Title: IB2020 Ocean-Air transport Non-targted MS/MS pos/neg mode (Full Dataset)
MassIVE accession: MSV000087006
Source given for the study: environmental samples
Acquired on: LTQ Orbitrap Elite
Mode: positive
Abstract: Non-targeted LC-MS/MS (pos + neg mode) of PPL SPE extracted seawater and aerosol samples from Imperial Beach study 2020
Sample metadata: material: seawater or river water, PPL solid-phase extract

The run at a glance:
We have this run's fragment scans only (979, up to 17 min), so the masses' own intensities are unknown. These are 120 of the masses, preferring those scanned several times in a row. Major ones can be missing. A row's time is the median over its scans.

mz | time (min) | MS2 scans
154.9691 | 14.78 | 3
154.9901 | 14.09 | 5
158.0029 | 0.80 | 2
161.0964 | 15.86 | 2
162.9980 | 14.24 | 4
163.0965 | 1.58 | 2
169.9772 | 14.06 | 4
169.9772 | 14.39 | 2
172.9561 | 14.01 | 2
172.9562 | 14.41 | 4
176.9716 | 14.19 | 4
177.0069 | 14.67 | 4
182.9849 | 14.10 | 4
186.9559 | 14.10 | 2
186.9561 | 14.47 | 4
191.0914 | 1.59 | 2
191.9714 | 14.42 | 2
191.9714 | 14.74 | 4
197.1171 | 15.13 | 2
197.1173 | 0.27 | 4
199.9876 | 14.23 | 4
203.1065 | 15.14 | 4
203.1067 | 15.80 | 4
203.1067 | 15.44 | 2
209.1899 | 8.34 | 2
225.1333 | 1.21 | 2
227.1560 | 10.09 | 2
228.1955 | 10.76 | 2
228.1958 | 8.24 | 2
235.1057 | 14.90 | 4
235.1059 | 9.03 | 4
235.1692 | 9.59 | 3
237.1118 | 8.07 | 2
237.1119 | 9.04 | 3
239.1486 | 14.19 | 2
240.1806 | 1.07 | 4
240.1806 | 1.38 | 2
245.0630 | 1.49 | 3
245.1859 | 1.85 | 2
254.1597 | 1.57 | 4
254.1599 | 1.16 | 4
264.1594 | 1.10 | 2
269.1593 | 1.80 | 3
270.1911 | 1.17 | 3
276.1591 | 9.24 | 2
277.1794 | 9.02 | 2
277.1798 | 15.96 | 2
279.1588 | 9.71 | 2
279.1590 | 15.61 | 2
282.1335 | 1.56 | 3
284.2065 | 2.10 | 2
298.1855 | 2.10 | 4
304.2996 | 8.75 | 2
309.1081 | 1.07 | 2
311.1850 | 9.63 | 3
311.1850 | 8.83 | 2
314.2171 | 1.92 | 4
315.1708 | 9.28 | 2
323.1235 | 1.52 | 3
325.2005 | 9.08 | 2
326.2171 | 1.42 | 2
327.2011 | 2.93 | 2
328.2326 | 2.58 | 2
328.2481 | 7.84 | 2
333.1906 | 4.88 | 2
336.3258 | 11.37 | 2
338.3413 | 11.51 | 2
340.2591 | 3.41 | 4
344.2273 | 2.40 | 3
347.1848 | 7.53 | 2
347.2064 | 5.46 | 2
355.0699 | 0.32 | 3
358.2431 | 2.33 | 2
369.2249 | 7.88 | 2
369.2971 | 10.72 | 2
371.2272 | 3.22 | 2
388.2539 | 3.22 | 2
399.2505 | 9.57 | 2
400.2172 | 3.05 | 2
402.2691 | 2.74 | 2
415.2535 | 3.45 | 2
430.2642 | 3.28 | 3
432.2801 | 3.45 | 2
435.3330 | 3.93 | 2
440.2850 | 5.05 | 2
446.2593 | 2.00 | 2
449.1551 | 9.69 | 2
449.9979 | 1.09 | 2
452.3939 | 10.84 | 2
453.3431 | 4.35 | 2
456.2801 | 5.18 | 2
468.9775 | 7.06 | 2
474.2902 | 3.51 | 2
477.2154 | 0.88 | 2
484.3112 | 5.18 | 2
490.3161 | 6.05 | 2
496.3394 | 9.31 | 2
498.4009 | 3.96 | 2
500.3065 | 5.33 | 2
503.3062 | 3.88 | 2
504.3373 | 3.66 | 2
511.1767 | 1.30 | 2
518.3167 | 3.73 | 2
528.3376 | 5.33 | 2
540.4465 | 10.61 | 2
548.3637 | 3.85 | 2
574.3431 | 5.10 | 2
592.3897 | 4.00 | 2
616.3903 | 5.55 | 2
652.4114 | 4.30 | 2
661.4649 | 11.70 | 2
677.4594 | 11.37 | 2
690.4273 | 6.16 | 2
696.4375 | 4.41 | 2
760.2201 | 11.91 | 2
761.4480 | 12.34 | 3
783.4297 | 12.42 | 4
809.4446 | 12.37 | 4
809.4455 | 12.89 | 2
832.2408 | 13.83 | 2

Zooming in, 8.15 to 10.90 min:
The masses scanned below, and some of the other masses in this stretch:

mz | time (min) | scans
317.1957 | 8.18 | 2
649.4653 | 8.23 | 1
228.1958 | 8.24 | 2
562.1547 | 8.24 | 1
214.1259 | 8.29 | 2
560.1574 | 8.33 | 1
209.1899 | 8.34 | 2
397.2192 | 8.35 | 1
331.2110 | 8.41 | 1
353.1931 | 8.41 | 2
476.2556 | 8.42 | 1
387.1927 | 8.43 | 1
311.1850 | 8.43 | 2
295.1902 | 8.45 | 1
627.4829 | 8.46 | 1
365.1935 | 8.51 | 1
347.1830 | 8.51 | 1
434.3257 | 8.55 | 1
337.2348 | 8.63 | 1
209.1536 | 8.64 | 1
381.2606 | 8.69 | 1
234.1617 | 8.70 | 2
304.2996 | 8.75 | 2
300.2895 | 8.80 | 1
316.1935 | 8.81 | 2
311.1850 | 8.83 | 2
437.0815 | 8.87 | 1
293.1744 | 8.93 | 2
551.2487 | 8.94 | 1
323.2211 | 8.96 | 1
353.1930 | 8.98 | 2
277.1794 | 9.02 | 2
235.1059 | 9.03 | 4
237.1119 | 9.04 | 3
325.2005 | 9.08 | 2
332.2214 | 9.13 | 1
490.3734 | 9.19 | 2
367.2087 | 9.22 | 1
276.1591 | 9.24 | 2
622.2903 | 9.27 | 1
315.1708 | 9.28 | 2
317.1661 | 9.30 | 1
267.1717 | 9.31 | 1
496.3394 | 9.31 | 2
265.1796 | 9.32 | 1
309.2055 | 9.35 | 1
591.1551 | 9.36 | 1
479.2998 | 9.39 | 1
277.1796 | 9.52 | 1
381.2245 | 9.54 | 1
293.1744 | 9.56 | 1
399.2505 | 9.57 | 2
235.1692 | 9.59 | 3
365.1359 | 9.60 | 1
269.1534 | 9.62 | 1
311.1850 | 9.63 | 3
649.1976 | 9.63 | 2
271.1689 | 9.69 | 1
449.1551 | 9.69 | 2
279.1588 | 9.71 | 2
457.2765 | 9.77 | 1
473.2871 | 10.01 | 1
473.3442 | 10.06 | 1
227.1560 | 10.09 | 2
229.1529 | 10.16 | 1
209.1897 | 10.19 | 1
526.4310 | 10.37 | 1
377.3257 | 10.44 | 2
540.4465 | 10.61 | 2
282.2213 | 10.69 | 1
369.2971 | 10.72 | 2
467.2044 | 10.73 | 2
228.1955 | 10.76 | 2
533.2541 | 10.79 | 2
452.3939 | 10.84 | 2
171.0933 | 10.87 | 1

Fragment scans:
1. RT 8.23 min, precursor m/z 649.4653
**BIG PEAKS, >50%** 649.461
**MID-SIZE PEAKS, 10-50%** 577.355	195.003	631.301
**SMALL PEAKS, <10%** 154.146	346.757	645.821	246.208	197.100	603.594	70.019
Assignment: Tentative composition C36H66NaO8+. This ion alone may not settle the call.

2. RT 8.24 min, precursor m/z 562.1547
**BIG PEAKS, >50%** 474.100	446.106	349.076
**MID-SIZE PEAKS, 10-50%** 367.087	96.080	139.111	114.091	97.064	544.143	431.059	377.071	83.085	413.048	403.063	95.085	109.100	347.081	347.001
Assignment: Neutral losses: H2O to 544.143. Small ions: 139.111 C9H15O+, 114.091 C6H12NO+, 109.100 C8H13+, 97.064 C6H9O+, 96.080 C6H10N+, 95.085 C7H11+, 83.085 C6H11+.

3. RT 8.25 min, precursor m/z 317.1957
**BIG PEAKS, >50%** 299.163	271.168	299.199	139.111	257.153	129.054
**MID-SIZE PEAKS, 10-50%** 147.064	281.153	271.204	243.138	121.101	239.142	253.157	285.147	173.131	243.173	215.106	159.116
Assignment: Ion formula C16H29O6+; adduct and structure open. This ion alone may not settle the call.

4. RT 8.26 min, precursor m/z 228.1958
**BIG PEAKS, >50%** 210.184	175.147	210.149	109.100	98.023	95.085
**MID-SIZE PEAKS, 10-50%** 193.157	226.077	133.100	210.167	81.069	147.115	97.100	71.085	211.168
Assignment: C13H26NO2+; most likely C13H25NO2 as [M+H]+. No structure assigned.
Fragment ions: 211.168: C13H23O2+ (loss of NH3); 210.184: C13H24NO+ (loss of H2O); 193.157: C13H21O+ (loss of H2O + NH3); 175.147: C13H19+ (loss of 2 H2O + NH3); 147.115: C11H15+; 133.100: C10H13+; 109.100: C8H13+ (loss of C5H13NO2); 97.100: C7H13+ (loss of C6H13NO2); 95.085: C7H11+ (loss of C6H15NO2); 81.069: C6H9+ (loss of C7H17NO2); 71.085: C5H11+ (loss of C8H15NO2)
Structure candidates for C13H25NO2 [M+H]+, most likely first: 13-aminotridec-8-enoic acid, NCCCCC=CCCCCCCC(=O)O (32%); not listed (68%)

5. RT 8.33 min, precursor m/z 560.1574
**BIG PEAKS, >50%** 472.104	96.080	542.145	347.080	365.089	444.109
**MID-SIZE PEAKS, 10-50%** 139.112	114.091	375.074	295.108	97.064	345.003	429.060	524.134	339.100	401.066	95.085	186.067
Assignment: Neutral losses: H2O to 542.145, 2 H2O to 524.134. Small ions: 139.112 C9H15O+, 114.091 C6H12NO+, 97.064 C6H9O+, 96.080 C6H10N+, 95.085 C7H11+.

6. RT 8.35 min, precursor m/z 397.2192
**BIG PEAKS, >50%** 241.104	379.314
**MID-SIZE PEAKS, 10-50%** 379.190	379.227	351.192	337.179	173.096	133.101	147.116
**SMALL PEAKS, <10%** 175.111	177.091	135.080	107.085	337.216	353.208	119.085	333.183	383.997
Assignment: Small ions: 147.116 C11H15+, 135.080 C9H11O+, 133.101 C10H13+, 119.085 C9H11+, 107.085 C8H11+.

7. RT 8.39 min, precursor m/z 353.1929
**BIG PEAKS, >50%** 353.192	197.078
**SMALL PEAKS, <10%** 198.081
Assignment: Tentative composition C17H30NaO6+.
Fragment ions: 353.192: C17H30NaO6+ precursor; 197.078: C8H14NaO4+ (loss of C9H16O2)

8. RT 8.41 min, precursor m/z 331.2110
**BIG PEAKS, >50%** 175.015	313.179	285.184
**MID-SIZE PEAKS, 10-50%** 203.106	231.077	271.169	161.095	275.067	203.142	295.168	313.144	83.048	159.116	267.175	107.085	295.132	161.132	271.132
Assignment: Tentative composition C17H31O6+. This ion alone may not settle the call.

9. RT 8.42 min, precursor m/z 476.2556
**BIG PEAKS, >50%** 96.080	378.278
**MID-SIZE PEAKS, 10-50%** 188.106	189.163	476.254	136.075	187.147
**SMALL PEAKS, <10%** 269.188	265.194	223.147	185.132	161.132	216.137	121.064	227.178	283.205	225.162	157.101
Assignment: Neutral losses: H3PO4 to 378.278. Small ions: 161.132 C12H17+, 157.101 C12H13+, 136.075 C8H10NO+, 121.064 C8H9O+, 96.080 C6H10N+. Tentative formulas, best first: C26H39NO5P+ 0.35.

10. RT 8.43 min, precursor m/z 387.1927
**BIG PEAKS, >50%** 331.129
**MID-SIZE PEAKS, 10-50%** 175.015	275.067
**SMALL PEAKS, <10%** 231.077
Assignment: Tentative composition C21H27N2O5+. A better scan would help confirm this.

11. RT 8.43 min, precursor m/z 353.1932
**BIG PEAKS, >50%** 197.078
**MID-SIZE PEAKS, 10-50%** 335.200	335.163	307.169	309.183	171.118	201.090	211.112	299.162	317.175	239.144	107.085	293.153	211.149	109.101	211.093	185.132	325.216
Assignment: Tentative composition C17H30NaO6+.

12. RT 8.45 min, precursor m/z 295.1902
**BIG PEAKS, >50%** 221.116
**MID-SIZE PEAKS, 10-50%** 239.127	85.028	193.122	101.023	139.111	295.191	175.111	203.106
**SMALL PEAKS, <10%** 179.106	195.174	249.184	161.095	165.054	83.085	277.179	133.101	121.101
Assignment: C17H27O4+; most likely C17H26O4 as [M+H]+. No structure assigned.
Fragment ions: 295.191: C17H27O4+ precursor; 277.179: C17H25O3+ (loss of H2O); 249.184: C16H25O2+ (loss of CH2O2); 239.127: C13H19O4+ (loss of C4H8); 221.116: C13H17O3+ (loss of C4H10O); 195.174: C13H23O+ (loss of C4H4O3); 193.122: C12H17O2+ (loss of C5H10O2); 179.106: C11H15O2+ (loss of C6H12O2); 175.111: C12H15O+ (loss of C5H12O3); 165.054: C9H9O3+ (loss of C8H18O); 161.095: C11H13O+ (loss of C6H14O3); 139.111: C9H15O+ (loss of C8H12O3); 133.101: C10H13+ (loss of C7H14O4); 101.023: C4H5O3+ (loss of C13H22O); 85.028: C4H5O2+; 83.085: C6H11+

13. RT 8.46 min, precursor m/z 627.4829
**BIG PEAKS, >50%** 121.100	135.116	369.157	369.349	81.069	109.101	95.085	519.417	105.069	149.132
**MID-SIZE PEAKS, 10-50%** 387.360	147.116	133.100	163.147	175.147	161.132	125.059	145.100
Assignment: C36H67O8+; most likely C36H66O8 as [M+H]+. No structure assigned.
Fragment ions: 387.360: C27H47O+; 175.147: C13H19+; 163.147: C12H19+; 161.132: C12H17+; 149.132: C11H17+; 147.116: C11H15+; 145.100: C11H13+; 135.116: C10H15+; 133.100: C10H13+; 125.059: C7H9O2+; 121.100: C9H13+; 109.101: C8H13+; 105.069: C8H9+; 95.085: C7H11+; 81.069: C6H9+

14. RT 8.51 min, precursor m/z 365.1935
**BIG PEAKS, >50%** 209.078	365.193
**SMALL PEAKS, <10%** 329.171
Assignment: Tentative formulas, best first: C18H30NaO6+ 0.23.

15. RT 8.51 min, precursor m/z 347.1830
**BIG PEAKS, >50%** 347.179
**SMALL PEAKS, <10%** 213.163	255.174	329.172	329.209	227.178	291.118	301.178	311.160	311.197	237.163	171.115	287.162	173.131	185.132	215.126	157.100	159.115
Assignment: Tentative composition C18H28NaO5+.
Fragment ions: 347.179: C18H28NaO5+ precursor; 291.118: C14H20NaO5+ (loss of C4H8); 287.162: C18H23O3+; 255.174: C18H23O+; 227.178: C17H23+; 215.126: C11H19O4+ (loss of C7H9NaO); 213.163: C16H21+; 185.132: C14H17+; 173.131: C13H17+ (loss of C5H11NaO5); 171.115: C13H15+; 159.115: C12H15+ (loss of C6H13NaO5); 157.100: C12H13+

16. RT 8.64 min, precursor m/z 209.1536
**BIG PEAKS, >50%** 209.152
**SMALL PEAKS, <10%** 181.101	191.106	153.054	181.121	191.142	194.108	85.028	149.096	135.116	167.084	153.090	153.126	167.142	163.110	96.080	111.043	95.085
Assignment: C13H21O2+; most likely C13H20O2 as [M+H]+. No structure assigned.
Fragment ions: 209.152: C13H21O2+ precursor; 191.142: C13H19O+ (loss of H2O); 181.121: C11H17O2+ (loss of C2H4); 167.142: C11H19O+ (loss of C2H2O); 163.110: C11H15O+ (loss of C2H6O); 153.126: C10H17O+ (loss of C3H4O); 153.090: C9H13O2+ (loss of C4H8); 149.096: C10H13O+ (loss of C3H8O); 135.116: C10H15+ (loss of C3H6O2); 111.043: C6H7O2+ (loss of C7H14); 95.085: C7H11+ (loss of C6H10O2); 85.028: C4H5O2+ (loss of C9H16)

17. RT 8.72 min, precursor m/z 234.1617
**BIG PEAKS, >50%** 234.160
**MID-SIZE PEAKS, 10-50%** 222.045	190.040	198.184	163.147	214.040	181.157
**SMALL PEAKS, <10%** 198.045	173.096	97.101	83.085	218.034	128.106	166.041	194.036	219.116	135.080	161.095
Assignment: Tentative composition C12H25ClNO+.

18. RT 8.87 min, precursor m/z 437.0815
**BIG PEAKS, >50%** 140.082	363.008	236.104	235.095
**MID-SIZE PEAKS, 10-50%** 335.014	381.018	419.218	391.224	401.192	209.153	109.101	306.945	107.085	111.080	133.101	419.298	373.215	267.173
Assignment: Neutral losses: C4H8 to 381.018. Small ions: 111.080 C7H11O+, 109.101 C8H13+, 107.085 C8H11+. Tentative formulas, best first: C14H23NaO12P+ 0.41.

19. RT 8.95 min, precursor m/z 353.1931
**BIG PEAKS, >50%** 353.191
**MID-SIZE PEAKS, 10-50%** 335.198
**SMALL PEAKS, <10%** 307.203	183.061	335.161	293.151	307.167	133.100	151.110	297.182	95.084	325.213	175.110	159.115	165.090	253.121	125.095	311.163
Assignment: Small ions: 125.095 C8H13O+.

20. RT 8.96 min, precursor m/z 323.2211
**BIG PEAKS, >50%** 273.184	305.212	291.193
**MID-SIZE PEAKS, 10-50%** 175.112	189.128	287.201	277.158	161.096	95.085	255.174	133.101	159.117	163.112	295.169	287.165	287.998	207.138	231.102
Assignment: Ion formula C19H31O4+; adduct and structure open.

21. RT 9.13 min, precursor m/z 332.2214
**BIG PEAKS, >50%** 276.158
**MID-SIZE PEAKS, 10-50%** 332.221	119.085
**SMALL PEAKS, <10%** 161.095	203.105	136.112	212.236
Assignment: Tentative composition C20H30NO3+.
Fragment ions: 332.221: C20H30NO3+ precursor; 276.158: C16H22NO3+ (loss of C4H8); 203.105: C13H15O2+ (loss of C7H15NO); 161.095: C11H13O+ (loss of C9H17NO2); 119.085: C9H11+

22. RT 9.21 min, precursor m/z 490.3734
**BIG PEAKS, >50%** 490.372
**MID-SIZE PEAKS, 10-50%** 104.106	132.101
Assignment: Likely LDGCC 16:0, CCCCCCCCCCCCCCCC(=O)OCC(O)COC(OCC[N+](C)(C)C)C(=O)[O-] or a close isomer (C26H51NO7, [M+H]+).
Fragment ions: 490.372: C26H52NO7+ precursor; 132.101: C6H14NO2+; 104.106: C5H14NO+

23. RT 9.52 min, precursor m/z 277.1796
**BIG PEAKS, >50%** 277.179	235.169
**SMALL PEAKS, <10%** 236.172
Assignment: C17H25O3+; most likely C17H24O3 as [M+H]+. No structure assigned.
Fragment ions: 277.179: C17H25O3+ precursor; 235.169: C15H23O2+ (loss of C2H2O)
Structure candidates for C17H24O3 [M+H]+, most likely first: (3,6-ditert-butyl-2-formylphenyl) acetate, CC(=O)Oc1c(C(C)(C)C)ccc(C(C)(C)C)c1C=O (9%); (2,6-ditert-butyl-4-formylphenyl) acetate, CC(=O)Oc1c(C(C)(C)C)cc(C=O)cc1C(C)(C)C (4%); CC(=O)OC=C1C=C(C(C)(C)C)C(=O)C(C(C)(C)C)=C1 (3%); not listed (84%)

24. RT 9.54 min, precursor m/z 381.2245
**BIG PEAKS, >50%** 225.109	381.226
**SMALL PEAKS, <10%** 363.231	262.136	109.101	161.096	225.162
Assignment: Tentative formulas, best first: C19H34NaO6+ 0.10.

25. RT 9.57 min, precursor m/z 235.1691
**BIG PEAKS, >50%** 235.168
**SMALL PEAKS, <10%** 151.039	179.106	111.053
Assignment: Tentative composition C15H23O2+.

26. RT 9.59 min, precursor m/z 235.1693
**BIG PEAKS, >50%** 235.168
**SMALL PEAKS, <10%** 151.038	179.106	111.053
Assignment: Ion formula C15H23O2+; adduct and structure open. A better scan would help confirm this.

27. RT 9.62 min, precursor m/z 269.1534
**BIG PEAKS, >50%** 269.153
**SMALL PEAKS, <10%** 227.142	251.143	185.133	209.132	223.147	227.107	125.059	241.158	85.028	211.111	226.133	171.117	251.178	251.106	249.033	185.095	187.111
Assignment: Ion formula C18H21O2+; adduct and structure open.
Fragment ions: 269.153: C18H21O2+ precursor; 241.158: C17H21O+ (loss of CO); 227.142: C16H19O+ (loss of C2H2O); 226.133: C16H18O+•; 223.147: C17H19+ (loss of CH2O2); 211.111: C15H15O+ (loss of C3H6O); 209.132: C16H17+ (loss of C2H4O2); 187.111: C13H15O+ (loss of C5H6O); 185.095: C13H13O+ (loss of C5H8O); 171.117: C13H15+ (loss of C5H6O2); 125.059: C7H9O2+ (loss of C11H12); 85.028: C4H5O2+ (loss of C14H16)

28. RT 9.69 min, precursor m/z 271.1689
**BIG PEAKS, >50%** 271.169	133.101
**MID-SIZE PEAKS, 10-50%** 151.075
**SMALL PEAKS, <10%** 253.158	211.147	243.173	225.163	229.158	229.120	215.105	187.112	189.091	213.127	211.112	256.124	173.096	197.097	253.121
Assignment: Ion formula C18H23O2+; adduct and structure open.
Fragment ions: 271.169: C18H23O2+ precursor; 253.158: C18H21O+ (loss of H2O); 243.173: C17H23O+ (loss of CO); 229.158: C16H21O+ (loss of C2H2O); 229.120: C15H17O2+ (loss of C3H6); 225.163: C17H21+ (loss of CH2O2); 215.105: C14H15O2+ (loss of C4H8); 213.127: C15H17O+ (loss of C3H6O); 211.147: C16H19+ (loss of C2H4O2); 189.091: C12H13O2+ (loss of C6H10); 173.096: C12H13O+ (loss of C6H10O); 151.075: C9H11O2+ (loss of C9H12); 133.101: C10H13+ (loss of C8H10O2)

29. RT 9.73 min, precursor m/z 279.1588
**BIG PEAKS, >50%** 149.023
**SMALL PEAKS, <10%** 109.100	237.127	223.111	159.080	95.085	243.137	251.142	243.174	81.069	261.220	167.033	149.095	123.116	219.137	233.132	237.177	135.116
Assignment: C16H23O4+; most likely C16H22O4 as [M+H]+. No structure assigned. Likely class: Benzene and substituted derivatives.
Fragment ions: 243.137: C16H19O2+ (loss of 2 H2O); 159.080: C11H11O+ (loss of C5H12O3); 149.023: C8H5O3+ (loss of C8H18O); 109.100: C8H13+ (loss of C8H10O4); 95.085: C7H11+ (loss of C9H12O4); 81.069: C6H9+ (loss of C10H14O4)

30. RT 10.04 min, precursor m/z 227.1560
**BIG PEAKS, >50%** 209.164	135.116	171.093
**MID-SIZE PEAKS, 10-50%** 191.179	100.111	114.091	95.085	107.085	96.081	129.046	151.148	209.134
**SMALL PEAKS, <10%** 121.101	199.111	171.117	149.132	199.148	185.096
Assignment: Neutral losses: HCl to 191.179, C4H8 to 171.093. Small ions: 151.148 C11H19+, 135.116 C10H15+, 121.101 C9H13+, 107.085 C8H11+, 100.111 C6H14N+, 96.081 C6H10N+, 95.085 C7H11+.

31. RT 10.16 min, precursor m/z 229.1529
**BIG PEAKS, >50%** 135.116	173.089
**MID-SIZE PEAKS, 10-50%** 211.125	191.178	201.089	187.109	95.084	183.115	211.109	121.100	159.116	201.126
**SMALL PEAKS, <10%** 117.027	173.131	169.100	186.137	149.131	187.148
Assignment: Neutral losses: C4H8 to 173.089. Small ions: 121.100 C9H13+.

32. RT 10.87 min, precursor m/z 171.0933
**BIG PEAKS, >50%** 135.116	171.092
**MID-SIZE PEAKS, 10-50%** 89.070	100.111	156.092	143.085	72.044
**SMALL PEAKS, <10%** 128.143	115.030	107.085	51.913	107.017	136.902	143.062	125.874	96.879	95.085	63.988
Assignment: Ion formula C10H16Cl+; adduct and structure open. A better scan would help confirm this.

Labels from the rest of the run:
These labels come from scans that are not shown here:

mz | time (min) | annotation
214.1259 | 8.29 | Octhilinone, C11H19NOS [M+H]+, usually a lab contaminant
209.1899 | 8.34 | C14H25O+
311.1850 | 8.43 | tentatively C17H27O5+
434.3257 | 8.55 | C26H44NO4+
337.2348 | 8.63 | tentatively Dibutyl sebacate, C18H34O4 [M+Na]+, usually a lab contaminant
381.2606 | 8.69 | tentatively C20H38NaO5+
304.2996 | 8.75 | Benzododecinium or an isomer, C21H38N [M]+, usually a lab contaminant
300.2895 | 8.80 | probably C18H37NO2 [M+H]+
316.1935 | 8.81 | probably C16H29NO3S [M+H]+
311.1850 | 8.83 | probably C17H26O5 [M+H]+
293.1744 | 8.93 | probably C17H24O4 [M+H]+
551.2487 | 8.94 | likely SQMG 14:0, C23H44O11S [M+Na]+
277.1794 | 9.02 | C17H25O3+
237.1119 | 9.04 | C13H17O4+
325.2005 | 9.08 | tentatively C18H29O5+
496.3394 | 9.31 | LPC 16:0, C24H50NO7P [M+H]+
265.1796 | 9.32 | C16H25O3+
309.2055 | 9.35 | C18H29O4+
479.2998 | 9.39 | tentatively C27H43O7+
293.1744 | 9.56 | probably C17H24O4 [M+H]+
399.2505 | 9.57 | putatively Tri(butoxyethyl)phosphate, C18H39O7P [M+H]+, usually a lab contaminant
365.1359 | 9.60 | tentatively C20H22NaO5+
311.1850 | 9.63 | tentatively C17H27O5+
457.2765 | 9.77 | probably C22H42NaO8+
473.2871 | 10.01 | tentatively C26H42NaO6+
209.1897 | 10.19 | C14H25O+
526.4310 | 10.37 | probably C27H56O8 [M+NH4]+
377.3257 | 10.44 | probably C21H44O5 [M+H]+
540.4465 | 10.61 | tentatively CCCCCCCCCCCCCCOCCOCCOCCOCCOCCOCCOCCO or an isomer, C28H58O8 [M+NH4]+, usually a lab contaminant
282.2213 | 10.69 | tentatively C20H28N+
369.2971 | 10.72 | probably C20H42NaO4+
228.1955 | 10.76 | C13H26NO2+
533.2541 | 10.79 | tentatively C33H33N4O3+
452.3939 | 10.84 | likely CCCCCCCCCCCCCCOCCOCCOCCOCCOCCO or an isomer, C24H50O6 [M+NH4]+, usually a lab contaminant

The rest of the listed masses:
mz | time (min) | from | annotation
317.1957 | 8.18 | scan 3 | probably C16H29O6+
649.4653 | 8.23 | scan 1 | tentatively C36H66NaO8+
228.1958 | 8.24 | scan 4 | probably C13H25NO2 [M+H]+
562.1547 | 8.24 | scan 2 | not assigned
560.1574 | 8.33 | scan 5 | not assigned
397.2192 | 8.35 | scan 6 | not assigned
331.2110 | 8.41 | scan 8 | tentatively C17H31O6+
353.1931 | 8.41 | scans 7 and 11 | tentatively C17H30NaO6+
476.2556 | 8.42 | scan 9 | not assigned
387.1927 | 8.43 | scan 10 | tentatively C21H27N2O5+
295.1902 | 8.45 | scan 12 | probably C17H26O4 [M+H]+
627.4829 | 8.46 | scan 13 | probably C36H66O8 [M+H]+
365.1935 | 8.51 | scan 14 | not assigned
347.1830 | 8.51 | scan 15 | tentatively C18H28NaO5+
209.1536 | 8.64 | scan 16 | probably C13H20O2 [M+H]+
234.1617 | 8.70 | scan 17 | tentatively C12H25ClNO+
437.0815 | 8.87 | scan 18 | not assigned
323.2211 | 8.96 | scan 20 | probably C19H31O4+
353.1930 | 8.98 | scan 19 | not assigned
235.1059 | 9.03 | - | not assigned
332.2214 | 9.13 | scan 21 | tentatively C20H30NO3+
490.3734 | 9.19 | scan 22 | likely LDGCC 16:0 or an isomer, C26H51NO7 [M+H]+
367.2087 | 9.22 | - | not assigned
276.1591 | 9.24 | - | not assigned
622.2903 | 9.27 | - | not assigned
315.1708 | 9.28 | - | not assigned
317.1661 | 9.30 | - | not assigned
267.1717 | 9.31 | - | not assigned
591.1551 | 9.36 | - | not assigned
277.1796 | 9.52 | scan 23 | probably C17H24O3 [M+H]+
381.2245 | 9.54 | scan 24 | not assigned
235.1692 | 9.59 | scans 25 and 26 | tentatively C15H23O2+
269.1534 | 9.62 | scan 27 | C18H21O2+
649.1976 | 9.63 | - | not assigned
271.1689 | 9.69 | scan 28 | C18H23O2+
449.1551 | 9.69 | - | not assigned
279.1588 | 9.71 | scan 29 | probably C16H22O4 [M+H]+
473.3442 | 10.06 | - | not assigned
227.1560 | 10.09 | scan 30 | not assigned
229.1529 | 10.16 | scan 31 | not assigned
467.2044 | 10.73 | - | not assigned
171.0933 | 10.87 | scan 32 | probably C10H16Cl+